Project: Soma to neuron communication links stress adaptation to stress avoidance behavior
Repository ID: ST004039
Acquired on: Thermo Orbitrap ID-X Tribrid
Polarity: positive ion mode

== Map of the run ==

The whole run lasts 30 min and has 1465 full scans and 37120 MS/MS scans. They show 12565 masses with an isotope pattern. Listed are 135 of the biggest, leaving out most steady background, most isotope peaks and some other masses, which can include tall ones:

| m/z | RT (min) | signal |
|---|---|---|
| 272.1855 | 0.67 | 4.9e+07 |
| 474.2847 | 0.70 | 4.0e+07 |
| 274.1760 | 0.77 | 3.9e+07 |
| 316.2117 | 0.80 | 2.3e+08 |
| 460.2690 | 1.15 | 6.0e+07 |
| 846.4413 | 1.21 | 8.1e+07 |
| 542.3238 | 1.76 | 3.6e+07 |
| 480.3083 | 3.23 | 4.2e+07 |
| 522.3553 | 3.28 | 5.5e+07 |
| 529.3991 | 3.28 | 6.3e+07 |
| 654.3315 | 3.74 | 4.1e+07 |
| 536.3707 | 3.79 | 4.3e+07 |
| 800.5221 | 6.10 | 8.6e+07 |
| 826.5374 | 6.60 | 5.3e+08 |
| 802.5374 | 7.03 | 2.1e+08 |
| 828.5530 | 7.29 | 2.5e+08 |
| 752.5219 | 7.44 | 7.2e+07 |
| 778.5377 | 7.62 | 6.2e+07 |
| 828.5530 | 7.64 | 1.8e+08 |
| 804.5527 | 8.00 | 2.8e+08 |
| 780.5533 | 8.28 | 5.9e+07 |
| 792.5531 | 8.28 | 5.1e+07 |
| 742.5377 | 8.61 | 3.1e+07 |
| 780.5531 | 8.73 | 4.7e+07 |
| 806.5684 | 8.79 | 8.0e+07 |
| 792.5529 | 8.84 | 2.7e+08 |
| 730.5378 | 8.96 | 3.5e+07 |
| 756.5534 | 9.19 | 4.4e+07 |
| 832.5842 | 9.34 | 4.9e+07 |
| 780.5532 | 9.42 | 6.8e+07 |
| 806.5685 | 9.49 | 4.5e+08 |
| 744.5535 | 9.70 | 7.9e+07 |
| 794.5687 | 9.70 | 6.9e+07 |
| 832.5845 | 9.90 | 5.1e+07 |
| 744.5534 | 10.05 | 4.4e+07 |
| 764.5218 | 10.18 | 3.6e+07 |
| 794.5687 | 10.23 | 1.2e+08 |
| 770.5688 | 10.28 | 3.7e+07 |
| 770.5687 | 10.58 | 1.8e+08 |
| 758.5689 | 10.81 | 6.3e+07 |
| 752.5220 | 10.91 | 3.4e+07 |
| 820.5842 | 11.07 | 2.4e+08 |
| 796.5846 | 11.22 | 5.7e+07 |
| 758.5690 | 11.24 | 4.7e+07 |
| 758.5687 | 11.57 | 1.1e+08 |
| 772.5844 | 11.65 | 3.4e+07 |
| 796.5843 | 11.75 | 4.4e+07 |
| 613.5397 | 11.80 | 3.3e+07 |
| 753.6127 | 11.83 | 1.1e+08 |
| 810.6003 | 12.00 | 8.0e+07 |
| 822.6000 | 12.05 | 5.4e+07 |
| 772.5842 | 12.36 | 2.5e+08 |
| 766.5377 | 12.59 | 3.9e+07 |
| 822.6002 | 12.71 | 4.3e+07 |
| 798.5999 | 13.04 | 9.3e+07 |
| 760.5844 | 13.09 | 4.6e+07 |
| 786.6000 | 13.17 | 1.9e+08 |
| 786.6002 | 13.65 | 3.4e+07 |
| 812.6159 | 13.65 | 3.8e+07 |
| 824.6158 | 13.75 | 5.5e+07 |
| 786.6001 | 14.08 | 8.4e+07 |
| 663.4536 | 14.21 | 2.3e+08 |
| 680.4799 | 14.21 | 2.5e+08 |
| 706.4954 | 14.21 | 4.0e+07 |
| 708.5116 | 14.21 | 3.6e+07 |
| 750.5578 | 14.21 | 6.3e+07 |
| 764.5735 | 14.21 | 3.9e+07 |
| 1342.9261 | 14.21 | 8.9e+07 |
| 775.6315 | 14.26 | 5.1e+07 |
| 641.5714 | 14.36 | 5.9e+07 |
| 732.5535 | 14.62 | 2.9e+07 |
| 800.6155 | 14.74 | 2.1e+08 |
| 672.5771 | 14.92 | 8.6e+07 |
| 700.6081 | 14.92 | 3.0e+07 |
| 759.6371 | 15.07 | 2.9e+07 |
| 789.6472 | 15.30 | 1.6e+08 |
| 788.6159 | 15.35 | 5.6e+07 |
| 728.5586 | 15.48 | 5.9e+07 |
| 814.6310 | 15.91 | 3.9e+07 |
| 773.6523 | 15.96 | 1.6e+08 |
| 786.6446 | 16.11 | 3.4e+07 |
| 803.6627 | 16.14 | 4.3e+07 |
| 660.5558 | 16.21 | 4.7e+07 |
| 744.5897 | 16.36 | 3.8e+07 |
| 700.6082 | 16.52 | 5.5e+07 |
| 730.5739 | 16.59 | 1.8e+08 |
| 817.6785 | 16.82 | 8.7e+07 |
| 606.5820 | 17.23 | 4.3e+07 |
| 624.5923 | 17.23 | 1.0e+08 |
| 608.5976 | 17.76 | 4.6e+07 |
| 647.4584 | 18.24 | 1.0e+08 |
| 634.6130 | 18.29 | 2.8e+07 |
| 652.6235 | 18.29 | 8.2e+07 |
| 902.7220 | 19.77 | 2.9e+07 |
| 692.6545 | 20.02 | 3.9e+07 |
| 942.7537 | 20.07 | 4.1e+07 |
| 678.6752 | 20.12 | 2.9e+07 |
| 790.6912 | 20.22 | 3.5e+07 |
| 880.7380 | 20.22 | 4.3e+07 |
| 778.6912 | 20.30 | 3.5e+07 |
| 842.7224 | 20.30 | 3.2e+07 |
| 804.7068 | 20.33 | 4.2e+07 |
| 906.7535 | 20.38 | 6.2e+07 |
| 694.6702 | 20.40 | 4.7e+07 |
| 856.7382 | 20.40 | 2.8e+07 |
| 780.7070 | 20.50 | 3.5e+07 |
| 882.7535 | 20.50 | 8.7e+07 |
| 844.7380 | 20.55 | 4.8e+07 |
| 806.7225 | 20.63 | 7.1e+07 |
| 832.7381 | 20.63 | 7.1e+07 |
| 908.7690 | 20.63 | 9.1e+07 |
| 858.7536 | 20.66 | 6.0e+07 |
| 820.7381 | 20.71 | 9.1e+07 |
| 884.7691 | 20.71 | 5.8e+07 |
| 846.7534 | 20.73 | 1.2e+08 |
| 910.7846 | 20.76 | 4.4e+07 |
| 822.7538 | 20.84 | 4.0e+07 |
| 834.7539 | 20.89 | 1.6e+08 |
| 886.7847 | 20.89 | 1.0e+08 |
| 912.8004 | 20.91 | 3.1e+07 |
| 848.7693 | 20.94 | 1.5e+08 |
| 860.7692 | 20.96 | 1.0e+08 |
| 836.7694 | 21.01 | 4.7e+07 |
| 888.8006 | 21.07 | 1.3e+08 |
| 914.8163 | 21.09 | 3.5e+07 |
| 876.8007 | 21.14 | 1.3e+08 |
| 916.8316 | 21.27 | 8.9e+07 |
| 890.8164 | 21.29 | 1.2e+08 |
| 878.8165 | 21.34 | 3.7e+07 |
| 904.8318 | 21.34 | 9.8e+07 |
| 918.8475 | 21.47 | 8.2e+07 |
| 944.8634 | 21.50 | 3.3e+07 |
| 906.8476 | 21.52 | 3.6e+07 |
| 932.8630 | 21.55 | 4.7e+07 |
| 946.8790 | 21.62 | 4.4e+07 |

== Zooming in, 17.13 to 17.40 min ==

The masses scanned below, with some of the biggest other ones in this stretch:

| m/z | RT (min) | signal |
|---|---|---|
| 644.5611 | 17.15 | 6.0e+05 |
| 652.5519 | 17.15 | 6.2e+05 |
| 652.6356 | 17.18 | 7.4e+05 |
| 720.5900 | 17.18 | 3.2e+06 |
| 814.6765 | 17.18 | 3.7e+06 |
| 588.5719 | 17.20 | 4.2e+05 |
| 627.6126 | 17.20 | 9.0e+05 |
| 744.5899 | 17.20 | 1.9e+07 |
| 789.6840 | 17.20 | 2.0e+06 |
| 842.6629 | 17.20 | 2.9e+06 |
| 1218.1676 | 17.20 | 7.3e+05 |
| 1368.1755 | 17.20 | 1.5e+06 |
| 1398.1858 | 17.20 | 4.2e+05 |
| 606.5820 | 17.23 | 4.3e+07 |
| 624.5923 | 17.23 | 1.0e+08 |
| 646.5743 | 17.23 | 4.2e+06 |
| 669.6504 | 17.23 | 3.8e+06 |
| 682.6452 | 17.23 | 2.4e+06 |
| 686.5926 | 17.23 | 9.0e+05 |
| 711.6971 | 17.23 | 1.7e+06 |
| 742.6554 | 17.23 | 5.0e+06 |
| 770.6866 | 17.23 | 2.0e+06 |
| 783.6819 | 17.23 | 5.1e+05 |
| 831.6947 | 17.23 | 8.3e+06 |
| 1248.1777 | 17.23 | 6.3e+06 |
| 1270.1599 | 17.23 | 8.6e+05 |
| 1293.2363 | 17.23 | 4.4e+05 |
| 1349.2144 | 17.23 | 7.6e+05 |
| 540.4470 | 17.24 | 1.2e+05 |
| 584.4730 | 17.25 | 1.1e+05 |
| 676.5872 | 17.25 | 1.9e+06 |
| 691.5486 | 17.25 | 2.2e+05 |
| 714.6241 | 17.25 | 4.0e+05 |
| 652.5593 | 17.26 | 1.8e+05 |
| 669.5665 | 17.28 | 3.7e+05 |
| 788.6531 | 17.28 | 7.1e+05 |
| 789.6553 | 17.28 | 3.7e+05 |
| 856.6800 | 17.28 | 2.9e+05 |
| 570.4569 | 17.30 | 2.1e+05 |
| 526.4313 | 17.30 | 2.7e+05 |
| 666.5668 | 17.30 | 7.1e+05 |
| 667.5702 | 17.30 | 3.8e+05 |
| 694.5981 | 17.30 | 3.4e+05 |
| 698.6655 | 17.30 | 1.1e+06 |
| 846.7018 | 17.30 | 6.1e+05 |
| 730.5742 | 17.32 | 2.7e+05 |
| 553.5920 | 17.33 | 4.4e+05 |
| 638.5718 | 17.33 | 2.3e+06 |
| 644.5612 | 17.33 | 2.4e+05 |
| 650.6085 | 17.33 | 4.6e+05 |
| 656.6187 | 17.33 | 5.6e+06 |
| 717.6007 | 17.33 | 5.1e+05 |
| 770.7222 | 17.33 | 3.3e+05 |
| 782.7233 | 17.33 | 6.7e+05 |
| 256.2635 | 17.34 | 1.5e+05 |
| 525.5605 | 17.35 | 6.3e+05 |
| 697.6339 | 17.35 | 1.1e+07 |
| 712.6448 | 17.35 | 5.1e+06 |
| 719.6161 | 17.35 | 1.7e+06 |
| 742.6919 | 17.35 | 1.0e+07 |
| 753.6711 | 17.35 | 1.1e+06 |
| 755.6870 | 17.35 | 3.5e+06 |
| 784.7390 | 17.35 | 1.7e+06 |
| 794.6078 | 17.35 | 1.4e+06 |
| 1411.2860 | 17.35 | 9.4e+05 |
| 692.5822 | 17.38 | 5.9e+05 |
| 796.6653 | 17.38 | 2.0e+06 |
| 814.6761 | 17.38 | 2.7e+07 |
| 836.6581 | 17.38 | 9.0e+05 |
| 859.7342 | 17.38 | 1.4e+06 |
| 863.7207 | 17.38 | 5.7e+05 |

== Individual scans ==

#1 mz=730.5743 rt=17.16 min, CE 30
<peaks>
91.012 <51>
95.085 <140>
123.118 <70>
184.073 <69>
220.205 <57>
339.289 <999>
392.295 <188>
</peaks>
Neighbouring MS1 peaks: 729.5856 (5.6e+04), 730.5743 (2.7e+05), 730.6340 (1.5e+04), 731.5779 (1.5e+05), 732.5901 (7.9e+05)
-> Ion formula C41H81NO7P+; adduct and structure open. Class: Glycerophospholipids.
Annotated peaks:
95.085: C7H11+
123.118: C9H15+
184.073: C5H15NO4P+
220.205: C15H26N+
339.289: C21H39O3+
392.295: C27H38NO+

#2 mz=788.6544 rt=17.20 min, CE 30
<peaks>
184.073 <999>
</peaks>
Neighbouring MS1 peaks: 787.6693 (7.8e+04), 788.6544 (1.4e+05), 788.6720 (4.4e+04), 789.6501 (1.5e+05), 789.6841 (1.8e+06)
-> Lipid: PC O-37:1 (C45H90NO7P, [M+H]+).
Annotated peaks:
184.073: C5H15NO4P+

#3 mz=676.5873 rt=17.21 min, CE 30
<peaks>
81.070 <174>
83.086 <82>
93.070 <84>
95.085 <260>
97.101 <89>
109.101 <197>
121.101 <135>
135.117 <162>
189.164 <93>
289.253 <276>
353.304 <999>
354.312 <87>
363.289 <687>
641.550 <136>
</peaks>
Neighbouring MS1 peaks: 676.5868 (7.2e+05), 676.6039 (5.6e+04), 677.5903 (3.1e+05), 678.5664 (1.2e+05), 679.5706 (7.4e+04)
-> Level 3: DG 19:1_20:3 | C42H74O5 | [M+NH4]+.
Annotated peaks:
81.070: C6H9+
83.086: C6H11+
93.070: C7H9+
95.085: C7H11+
97.101: C7H13+
109.101: C8H13+
121.101: C9H13+
135.117: C10H15+
189.164: C14H21+
289.253: C20H33O+
353.304: C22H41O3+
363.289: C23H39O3+
641.550: C42H73O4+ (H2O + NH3 lost)

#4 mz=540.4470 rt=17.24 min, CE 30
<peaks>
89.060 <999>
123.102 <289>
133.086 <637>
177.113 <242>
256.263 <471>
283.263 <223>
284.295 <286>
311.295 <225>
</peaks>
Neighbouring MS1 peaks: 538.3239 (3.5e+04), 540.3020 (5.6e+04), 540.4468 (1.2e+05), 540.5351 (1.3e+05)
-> Ion formula C28H62NO8+; adduct and structure open. Class: Organooxygen compounds.
Annotated peaks:
256.263: C16H34NO+
283.263: C18H35O2+

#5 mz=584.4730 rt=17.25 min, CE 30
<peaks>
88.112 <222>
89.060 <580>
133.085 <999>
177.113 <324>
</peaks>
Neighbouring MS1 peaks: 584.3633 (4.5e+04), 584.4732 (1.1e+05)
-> Best ion formula, uncertain: C30H66NO9+.
Annotated peaks:
89.060: C4H9O2+
133.085: C6H13O3+

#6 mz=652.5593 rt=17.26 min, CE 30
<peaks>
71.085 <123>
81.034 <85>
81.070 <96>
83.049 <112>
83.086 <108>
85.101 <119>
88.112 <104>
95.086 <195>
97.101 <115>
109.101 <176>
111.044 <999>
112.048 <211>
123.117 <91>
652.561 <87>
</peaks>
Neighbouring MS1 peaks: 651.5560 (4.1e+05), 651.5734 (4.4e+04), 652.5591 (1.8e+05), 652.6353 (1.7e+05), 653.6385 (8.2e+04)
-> Ion formula C40H75O6+; adduct and structure open. The selected precursor is its M+1 isotope peak. The spectrum may be mixed.

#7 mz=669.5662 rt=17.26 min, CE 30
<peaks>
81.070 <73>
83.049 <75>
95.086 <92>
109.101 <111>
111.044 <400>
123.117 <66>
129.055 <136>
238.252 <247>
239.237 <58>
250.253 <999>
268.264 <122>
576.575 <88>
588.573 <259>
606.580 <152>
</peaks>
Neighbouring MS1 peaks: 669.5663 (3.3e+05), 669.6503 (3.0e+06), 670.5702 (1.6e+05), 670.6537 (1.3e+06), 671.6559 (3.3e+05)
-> Best ion formula, uncertain: C40H77O7+. This ion alone may not settle the call. Some main peaks are unassigned, so the spectrum may be mixed. The spectrum may be mixed.

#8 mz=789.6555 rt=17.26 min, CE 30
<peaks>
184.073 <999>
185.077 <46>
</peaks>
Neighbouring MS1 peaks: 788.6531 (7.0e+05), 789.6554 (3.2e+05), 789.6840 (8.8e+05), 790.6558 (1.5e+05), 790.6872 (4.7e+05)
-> Probably PC O-37:1, C45H90NO7P, as [M+H]+. The selected precursor is its M+1 isotope peak. The spectrum may be mixed.

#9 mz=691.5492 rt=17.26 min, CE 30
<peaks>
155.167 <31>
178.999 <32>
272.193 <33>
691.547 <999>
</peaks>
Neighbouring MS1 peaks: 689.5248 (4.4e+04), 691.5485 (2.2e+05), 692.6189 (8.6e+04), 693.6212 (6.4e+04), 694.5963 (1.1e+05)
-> Best ion formula, uncertain: C40H76NaO7+. This ion alone may not settle the call.

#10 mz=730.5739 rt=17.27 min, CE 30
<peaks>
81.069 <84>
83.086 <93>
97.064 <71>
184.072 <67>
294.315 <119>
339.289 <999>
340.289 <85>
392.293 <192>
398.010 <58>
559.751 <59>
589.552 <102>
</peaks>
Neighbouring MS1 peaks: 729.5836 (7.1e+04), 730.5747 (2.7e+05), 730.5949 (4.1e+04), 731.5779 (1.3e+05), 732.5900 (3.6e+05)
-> Ion formula C41H81NO7P+; adduct and structure open. Class: Glycerophospholipids.
Annotated peaks:
81.069: C6H9+
83.086: C6H11+
97.064: C6H9O+
184.072: C5H15NO4P+
294.315: C20H40N+
339.289: C21H39O3+
392.293: C27H38NO+

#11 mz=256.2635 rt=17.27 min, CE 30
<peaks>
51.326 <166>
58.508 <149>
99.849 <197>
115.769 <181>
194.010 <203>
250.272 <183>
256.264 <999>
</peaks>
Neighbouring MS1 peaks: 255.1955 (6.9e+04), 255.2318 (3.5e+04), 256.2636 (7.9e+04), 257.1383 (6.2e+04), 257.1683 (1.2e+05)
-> Best ion formula, uncertain: C16H34NO+. May be an in-source fragment. Some main peaks are unassigned, so the spectrum may be mixed.

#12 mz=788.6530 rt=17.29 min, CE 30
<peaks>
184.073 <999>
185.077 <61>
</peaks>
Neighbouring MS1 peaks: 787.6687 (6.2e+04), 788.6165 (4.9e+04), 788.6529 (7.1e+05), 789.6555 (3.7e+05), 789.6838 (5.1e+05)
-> C45H91NO7P+; most likely C45H90NO7P as [M+H]+. No structure assigned. Class: Glycerophospholipids.
Annotated peaks:
184.073: C5H15NO4P+

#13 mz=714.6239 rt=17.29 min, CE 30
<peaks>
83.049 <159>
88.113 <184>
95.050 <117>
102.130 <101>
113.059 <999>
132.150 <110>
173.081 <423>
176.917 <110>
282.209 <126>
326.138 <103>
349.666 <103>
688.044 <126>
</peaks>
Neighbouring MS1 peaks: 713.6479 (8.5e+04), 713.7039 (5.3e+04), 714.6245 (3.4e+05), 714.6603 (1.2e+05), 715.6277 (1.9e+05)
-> C42H84NO7+; most likely C42H80O7 as [M+NH4]+. No structure assigned.
Annotated peaks:
83.049: C5H7O+
95.050: C6H7O+
113.059: C6H9O2+
173.081: C8H13O4+

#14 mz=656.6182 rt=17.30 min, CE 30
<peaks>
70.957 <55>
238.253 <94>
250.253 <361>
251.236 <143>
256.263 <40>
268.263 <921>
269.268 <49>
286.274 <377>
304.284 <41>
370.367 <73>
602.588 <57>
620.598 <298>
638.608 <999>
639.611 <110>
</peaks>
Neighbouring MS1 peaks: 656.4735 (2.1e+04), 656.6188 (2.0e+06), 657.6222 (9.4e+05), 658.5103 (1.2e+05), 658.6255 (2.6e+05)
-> Lipid Cer 40:0;O4 (C40H81NO5, [M+H]+); chains and positions are not fixed.
Annotated peaks:
238.253: C16H32N+
250.253: C17H32N+
251.236: C17H31O+
256.263: C16H34NO+
268.263: C17H34NO+
286.274: C17H36NO2+
304.284: C17H38NO3+
370.367: C23H48NO2+
620.598: C40H78NO3+ (2 H2O lost)
638.608: C40H80NO4+ (H2O lost)

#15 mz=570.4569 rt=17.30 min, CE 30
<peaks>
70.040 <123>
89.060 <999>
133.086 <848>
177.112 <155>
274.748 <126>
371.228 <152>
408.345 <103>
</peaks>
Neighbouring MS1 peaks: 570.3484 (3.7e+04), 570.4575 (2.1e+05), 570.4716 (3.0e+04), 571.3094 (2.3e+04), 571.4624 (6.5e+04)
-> C29H64NO9+; most likely C29H60O9 as [M+NH4]+. No structure assigned. Class: Organooxygen compounds.
Annotated peaks:
89.060: C4H9O2+
133.086: C6H13O3+
177.112: C8H17O4+
371.228: C16H35O9+ (C13H29N lost)
Chance of each structure for C29H60O9 [M+NH4]+:
CCCCCCCCCCCC(C)OCCOCCOCCOCCOCCOCCOCCOCCO: 0.26
CCCCCCCCCCCCCOCCOCCOCCOCCOCCOCCOCCOCCO: 0.14
CCCCCCCCCCC(CC)OCCOCCOCCOCCOCCOCCOCCOCCO (in silico): 0.04
CCCCCCC(CCCCCC)OCCOCCOCCOCCOCCOCCOCCOCCO (in silico): 0.03
none of these: 0.53

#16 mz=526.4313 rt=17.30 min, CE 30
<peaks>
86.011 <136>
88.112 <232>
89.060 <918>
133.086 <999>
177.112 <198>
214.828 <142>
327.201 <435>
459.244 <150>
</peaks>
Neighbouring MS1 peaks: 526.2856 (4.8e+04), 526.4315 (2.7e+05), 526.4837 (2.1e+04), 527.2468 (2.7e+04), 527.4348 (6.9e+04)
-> Ion formula C27H60NO8+; adduct and structure open. Class: Organooxygen compounds.
Annotated peaks:
327.201: C14H31O8+ (C13H29N lost)

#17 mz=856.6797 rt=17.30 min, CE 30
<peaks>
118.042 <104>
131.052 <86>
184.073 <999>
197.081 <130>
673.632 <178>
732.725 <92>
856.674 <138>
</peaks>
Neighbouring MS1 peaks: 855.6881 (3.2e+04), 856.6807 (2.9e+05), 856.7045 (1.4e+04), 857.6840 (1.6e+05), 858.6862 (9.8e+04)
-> Level 4: C49H95NO8P+.
Annotated peaks:
184.073: C5H15NO4P+
197.081: C10H13O4+
856.674: C49H95NO8P+ precursor

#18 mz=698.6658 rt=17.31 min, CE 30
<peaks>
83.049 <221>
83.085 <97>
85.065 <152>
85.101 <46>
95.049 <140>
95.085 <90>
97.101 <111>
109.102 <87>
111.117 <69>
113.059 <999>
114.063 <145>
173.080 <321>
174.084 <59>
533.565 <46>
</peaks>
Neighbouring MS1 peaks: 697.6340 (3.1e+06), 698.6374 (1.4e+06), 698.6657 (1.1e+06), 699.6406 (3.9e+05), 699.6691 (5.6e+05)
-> C43H88NO5+; most likely C43H84O5 as [M+NH4]+. No structure assigned. Class: Organooxygen compounds. The spectrum may be mixed.
Annotated peaks:
83.049: C5H7O+
83.085: C6H11+
85.065: C5H9O+
85.101: C6H13+
95.049: C6H7O+
95.085: C7H11+
97.101: C7H13+
109.102: C8H13+
111.117: C8H15+
113.059: C6H9O2+
173.080: C8H13O4+
533.565: C37H73O+ (C6H15NO4 lost)

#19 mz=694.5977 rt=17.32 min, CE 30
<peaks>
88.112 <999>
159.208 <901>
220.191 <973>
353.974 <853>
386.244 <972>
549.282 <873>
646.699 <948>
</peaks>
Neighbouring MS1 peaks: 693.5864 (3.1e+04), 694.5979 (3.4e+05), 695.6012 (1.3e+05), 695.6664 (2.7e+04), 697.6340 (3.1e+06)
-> Best ion formula, uncertain: C42H80NO6+. This ion alone may not settle the call. Some main peaks are unassigned, so the spectrum may be mixed.

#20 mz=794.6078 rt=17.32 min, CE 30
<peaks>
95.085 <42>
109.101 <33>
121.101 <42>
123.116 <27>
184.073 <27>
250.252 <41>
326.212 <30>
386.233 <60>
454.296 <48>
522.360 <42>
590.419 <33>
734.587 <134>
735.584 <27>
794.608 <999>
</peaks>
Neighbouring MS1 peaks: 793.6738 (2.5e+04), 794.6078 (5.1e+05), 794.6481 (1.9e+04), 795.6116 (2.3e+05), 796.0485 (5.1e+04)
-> Precursor loses C2H4O2 to 734.587. Fragments with one fitting formula: 123.116 C9H15+, 121.101 C9H13+, 109.101 C8H13+, 95.085 C7H11+. No formula scored well. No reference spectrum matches.

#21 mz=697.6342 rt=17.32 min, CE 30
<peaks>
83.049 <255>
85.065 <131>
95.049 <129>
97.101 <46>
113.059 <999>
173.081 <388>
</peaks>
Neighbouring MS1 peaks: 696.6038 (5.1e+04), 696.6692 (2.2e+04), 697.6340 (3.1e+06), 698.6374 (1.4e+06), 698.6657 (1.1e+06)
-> Best formula C43H84O6 as [M+H]+; not identified further.
Annotated peaks:
83.049: C5H7O+
85.065: C5H9O+
95.049: C6H7O+
97.101: C7H13+
113.059: C6H9O2+
173.081: C8H13O4+

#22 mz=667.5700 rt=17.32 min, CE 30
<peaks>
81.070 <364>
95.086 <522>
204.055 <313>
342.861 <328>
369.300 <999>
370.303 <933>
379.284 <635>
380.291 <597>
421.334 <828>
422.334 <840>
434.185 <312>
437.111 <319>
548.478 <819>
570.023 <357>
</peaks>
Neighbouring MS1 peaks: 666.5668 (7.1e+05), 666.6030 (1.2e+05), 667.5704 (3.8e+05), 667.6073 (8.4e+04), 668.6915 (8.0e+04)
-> Ion formula C40H76NO6+; adduct and structure open. The selected precursor is its M+1 isotope peak.

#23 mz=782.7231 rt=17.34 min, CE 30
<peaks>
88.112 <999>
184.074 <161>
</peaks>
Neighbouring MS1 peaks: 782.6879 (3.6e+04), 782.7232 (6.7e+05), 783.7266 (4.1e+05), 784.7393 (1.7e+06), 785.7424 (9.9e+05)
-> Best ion formula, uncertain: C48H96NO6+.
Annotated peaks:
88.112: C5H14N+

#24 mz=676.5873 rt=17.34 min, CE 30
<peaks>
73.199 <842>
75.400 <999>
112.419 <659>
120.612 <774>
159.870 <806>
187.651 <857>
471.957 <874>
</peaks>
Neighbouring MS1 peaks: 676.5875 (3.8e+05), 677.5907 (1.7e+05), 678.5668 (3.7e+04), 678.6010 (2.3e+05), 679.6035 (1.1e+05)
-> Best ion formula, uncertain: C42H78NO5+. A better scan would help confirm this. Some main peaks are unassigned, so the spectrum may be mixed.

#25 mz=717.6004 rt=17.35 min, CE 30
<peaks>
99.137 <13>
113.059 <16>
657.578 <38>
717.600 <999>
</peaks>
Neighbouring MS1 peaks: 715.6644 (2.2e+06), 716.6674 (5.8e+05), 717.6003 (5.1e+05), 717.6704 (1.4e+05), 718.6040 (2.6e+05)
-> Best ion formula, uncertain: C43H82NaO6+.
Annotated peaks:
113.059: C6H9O2+
657.578: C41H78NaO4+ (C2H4O2 lost)
717.600: C43H82NaO6+ precursor

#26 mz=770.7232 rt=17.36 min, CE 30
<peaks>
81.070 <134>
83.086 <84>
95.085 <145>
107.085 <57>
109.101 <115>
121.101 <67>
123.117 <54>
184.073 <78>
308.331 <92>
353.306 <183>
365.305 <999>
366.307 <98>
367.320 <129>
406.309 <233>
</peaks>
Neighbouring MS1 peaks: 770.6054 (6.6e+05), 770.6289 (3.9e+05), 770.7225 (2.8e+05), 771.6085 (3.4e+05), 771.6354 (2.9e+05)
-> Fragments with one fitting formula: 123.117 C9H15+, 121.101 C9H13+, 109.101 C8H13+, 107.085 C8H11+, 95.085 C7H11+, 83.086 C6H11+, 81.070 C6H9+. No formula scored well. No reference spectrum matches. The spectrum may be mixed.

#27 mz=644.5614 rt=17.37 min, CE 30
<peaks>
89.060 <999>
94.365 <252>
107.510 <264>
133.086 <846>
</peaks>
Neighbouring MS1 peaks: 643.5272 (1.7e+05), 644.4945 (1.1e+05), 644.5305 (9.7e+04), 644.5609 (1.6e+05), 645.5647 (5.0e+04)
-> Best ion formula, uncertain: C41H74NO4+. This ion alone may not settle the call. The spectrum may be mixed.

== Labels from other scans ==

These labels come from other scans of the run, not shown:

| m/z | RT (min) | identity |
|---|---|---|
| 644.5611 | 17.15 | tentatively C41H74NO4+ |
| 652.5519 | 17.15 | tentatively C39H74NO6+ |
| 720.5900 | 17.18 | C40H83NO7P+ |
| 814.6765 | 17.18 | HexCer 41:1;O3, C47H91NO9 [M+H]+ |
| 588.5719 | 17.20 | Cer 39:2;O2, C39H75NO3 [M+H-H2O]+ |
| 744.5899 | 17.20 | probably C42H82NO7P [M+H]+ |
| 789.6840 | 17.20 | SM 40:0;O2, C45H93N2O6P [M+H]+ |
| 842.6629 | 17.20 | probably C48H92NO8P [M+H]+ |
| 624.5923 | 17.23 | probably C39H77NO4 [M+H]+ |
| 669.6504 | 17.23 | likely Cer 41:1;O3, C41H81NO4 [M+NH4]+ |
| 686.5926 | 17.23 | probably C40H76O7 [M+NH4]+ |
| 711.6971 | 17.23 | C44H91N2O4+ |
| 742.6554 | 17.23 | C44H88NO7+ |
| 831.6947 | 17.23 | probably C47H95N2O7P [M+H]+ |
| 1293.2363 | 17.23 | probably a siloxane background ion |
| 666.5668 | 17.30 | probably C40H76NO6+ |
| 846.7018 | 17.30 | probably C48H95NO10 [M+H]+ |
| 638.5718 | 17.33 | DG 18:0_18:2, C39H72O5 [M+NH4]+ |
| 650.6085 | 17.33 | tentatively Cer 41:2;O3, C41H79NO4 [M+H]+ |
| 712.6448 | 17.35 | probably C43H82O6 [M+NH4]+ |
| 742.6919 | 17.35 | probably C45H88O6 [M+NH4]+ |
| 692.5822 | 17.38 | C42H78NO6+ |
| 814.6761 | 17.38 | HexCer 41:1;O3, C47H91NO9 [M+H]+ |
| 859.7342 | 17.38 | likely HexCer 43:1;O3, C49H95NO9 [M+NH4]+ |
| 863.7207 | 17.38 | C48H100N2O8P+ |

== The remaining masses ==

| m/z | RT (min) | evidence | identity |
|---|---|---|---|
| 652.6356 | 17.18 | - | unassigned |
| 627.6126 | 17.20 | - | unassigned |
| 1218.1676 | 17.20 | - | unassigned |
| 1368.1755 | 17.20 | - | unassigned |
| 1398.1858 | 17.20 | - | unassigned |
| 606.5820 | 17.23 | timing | probably [M+H]+ of the molecule that gives 588.5719 (Cer 39:2;O2) |
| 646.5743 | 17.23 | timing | probably [M+Na]+ of the molecule that gives 624.5923 (C39H77NO4) |
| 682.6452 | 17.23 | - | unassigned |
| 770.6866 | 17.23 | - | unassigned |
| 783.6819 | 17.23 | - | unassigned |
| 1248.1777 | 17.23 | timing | probably [2M+H]+ of the molecule that gives 624.5923 (C39H77NO4) |
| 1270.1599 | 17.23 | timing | probably [2M+Na]+ of the molecule that gives 624.5923 (C39H77NO4) |
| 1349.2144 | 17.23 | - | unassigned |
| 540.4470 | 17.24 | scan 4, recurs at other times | C28H62NO8+ (perhaps background, or a peak's tail) |
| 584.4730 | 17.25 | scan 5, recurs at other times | tentatively C30H66NO9+ (perhaps background, or a peak's tail) |
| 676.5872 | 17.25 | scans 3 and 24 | DG 19:1_20:3, C42H74O5 [M+NH4]+ |
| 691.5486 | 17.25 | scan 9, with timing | probably [M+Na]+ of the molecule that gives 686.5926 (C40H76O7) |
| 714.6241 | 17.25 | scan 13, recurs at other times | probably C42H80O7 [M+NH4]+ (perhaps background, or a peak's tail) |
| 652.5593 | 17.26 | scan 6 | perhaps an isotope peak of C40H75O6+ |
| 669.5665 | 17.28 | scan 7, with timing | probably [M+H]+ of the molecule that gives 686.5926 (C40H76O7) |
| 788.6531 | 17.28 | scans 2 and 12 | PC O-37:1, C45H90NO7P [M+H]+ |
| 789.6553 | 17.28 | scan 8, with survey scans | probably an isotope peak of 788.6531 |
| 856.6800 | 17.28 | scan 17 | C49H95NO8P+ |
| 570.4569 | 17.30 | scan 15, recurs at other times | probably C29H60O9 [M+NH4]+ (perhaps background, or a peak's tail) |
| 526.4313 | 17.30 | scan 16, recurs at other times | C27H60NO8+ (perhaps background, or a peak's tail) |
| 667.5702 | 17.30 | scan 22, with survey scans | probably an isotope peak of 666.5668 |
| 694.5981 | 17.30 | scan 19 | tentatively C42H80NO6+ (the spectrum may be mixed) |
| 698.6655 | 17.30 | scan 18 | probably C43H84O5 [M+NH4]+ (the spectrum may be mixed) |
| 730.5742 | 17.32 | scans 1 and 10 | C41H81NO7P+ |
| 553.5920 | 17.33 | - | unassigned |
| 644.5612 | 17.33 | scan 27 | tentatively C41H74NO4+ (the spectrum may be mixed) |
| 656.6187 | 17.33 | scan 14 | Cer 40:0;O4, C40H81NO5 [M+H]+ |
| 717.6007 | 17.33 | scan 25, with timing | probably [M+Na]+ of the molecule that gives 712.6448 (C43H82O6) |
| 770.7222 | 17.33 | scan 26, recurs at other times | unassigned (perhaps background, or a peak's tail) |
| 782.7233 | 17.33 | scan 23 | tentatively C48H96NO6+ |
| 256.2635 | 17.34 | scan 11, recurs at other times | tentatively C16H34NO+ (the spectrum may be mixed) (perhaps background, or a peak's tail) |
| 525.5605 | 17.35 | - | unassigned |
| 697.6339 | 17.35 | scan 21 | probably C43H84O6 [M+H]+ |
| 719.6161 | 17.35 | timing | probably [M+Na]+ of the molecule that gives 697.6339 (C43H84O6) |
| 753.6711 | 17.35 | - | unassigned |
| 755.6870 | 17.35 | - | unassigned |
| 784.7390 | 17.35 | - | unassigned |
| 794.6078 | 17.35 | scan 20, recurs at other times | unassigned (perhaps background, or a peak's tail) |
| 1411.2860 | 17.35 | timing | probably [2M+NH4]+ of the molecule that gives 697.6339 (C43H84O6) |
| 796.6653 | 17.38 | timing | probably [M+H-H2O]+ of the molecule that gives 814.6761 (HexCer 41:1;O3) |
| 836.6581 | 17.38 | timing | probably [M+Na]+ of the molecule that gives 814.6761 (HexCer 41:1;O3) |

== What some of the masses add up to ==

- At 17.20 min, 2 masses probably come from one molecule, Cer 39:2;O2 (C39H75NO3): 588.5719 [M+H-H2O]+ and 606.5820 [M+H]+.
- At 17.23 min, 4 masses probably come from one molecule, C39H77NO4: 624.5923 [M+H]+, 646.5743 [M+Na]+, 1248.1777 [2M+H]+ and 1270.1599 [2M+Na]+.
- At 17.23 min, 3 masses probably come from one molecule, C40H76O7: 686.5926 [M+NH4]+, 669.5665 [M+H]+ and 691.5486 [M+Na]+.
- At 17.35 min, 3 masses probably come from one molecule, C43H84O6: 697.6339 [M+H]+, 719.6161 [M+Na]+ and 1411.2860 [2M+NH4]+.
- At 17.35 min, 2 masses probably come from one molecule, C43H82O6: 712.6448 [M+NH4]+ and 717.6007 [M+Na]+.
- At 17.38 min, 3 masses probably come from one molecule, HexCer 41:1;O3 (C47H91NO9): 814.6761 [M+H]+, 836.6581 [M+Na]+ and 796.6653 [M+H-H2O]+.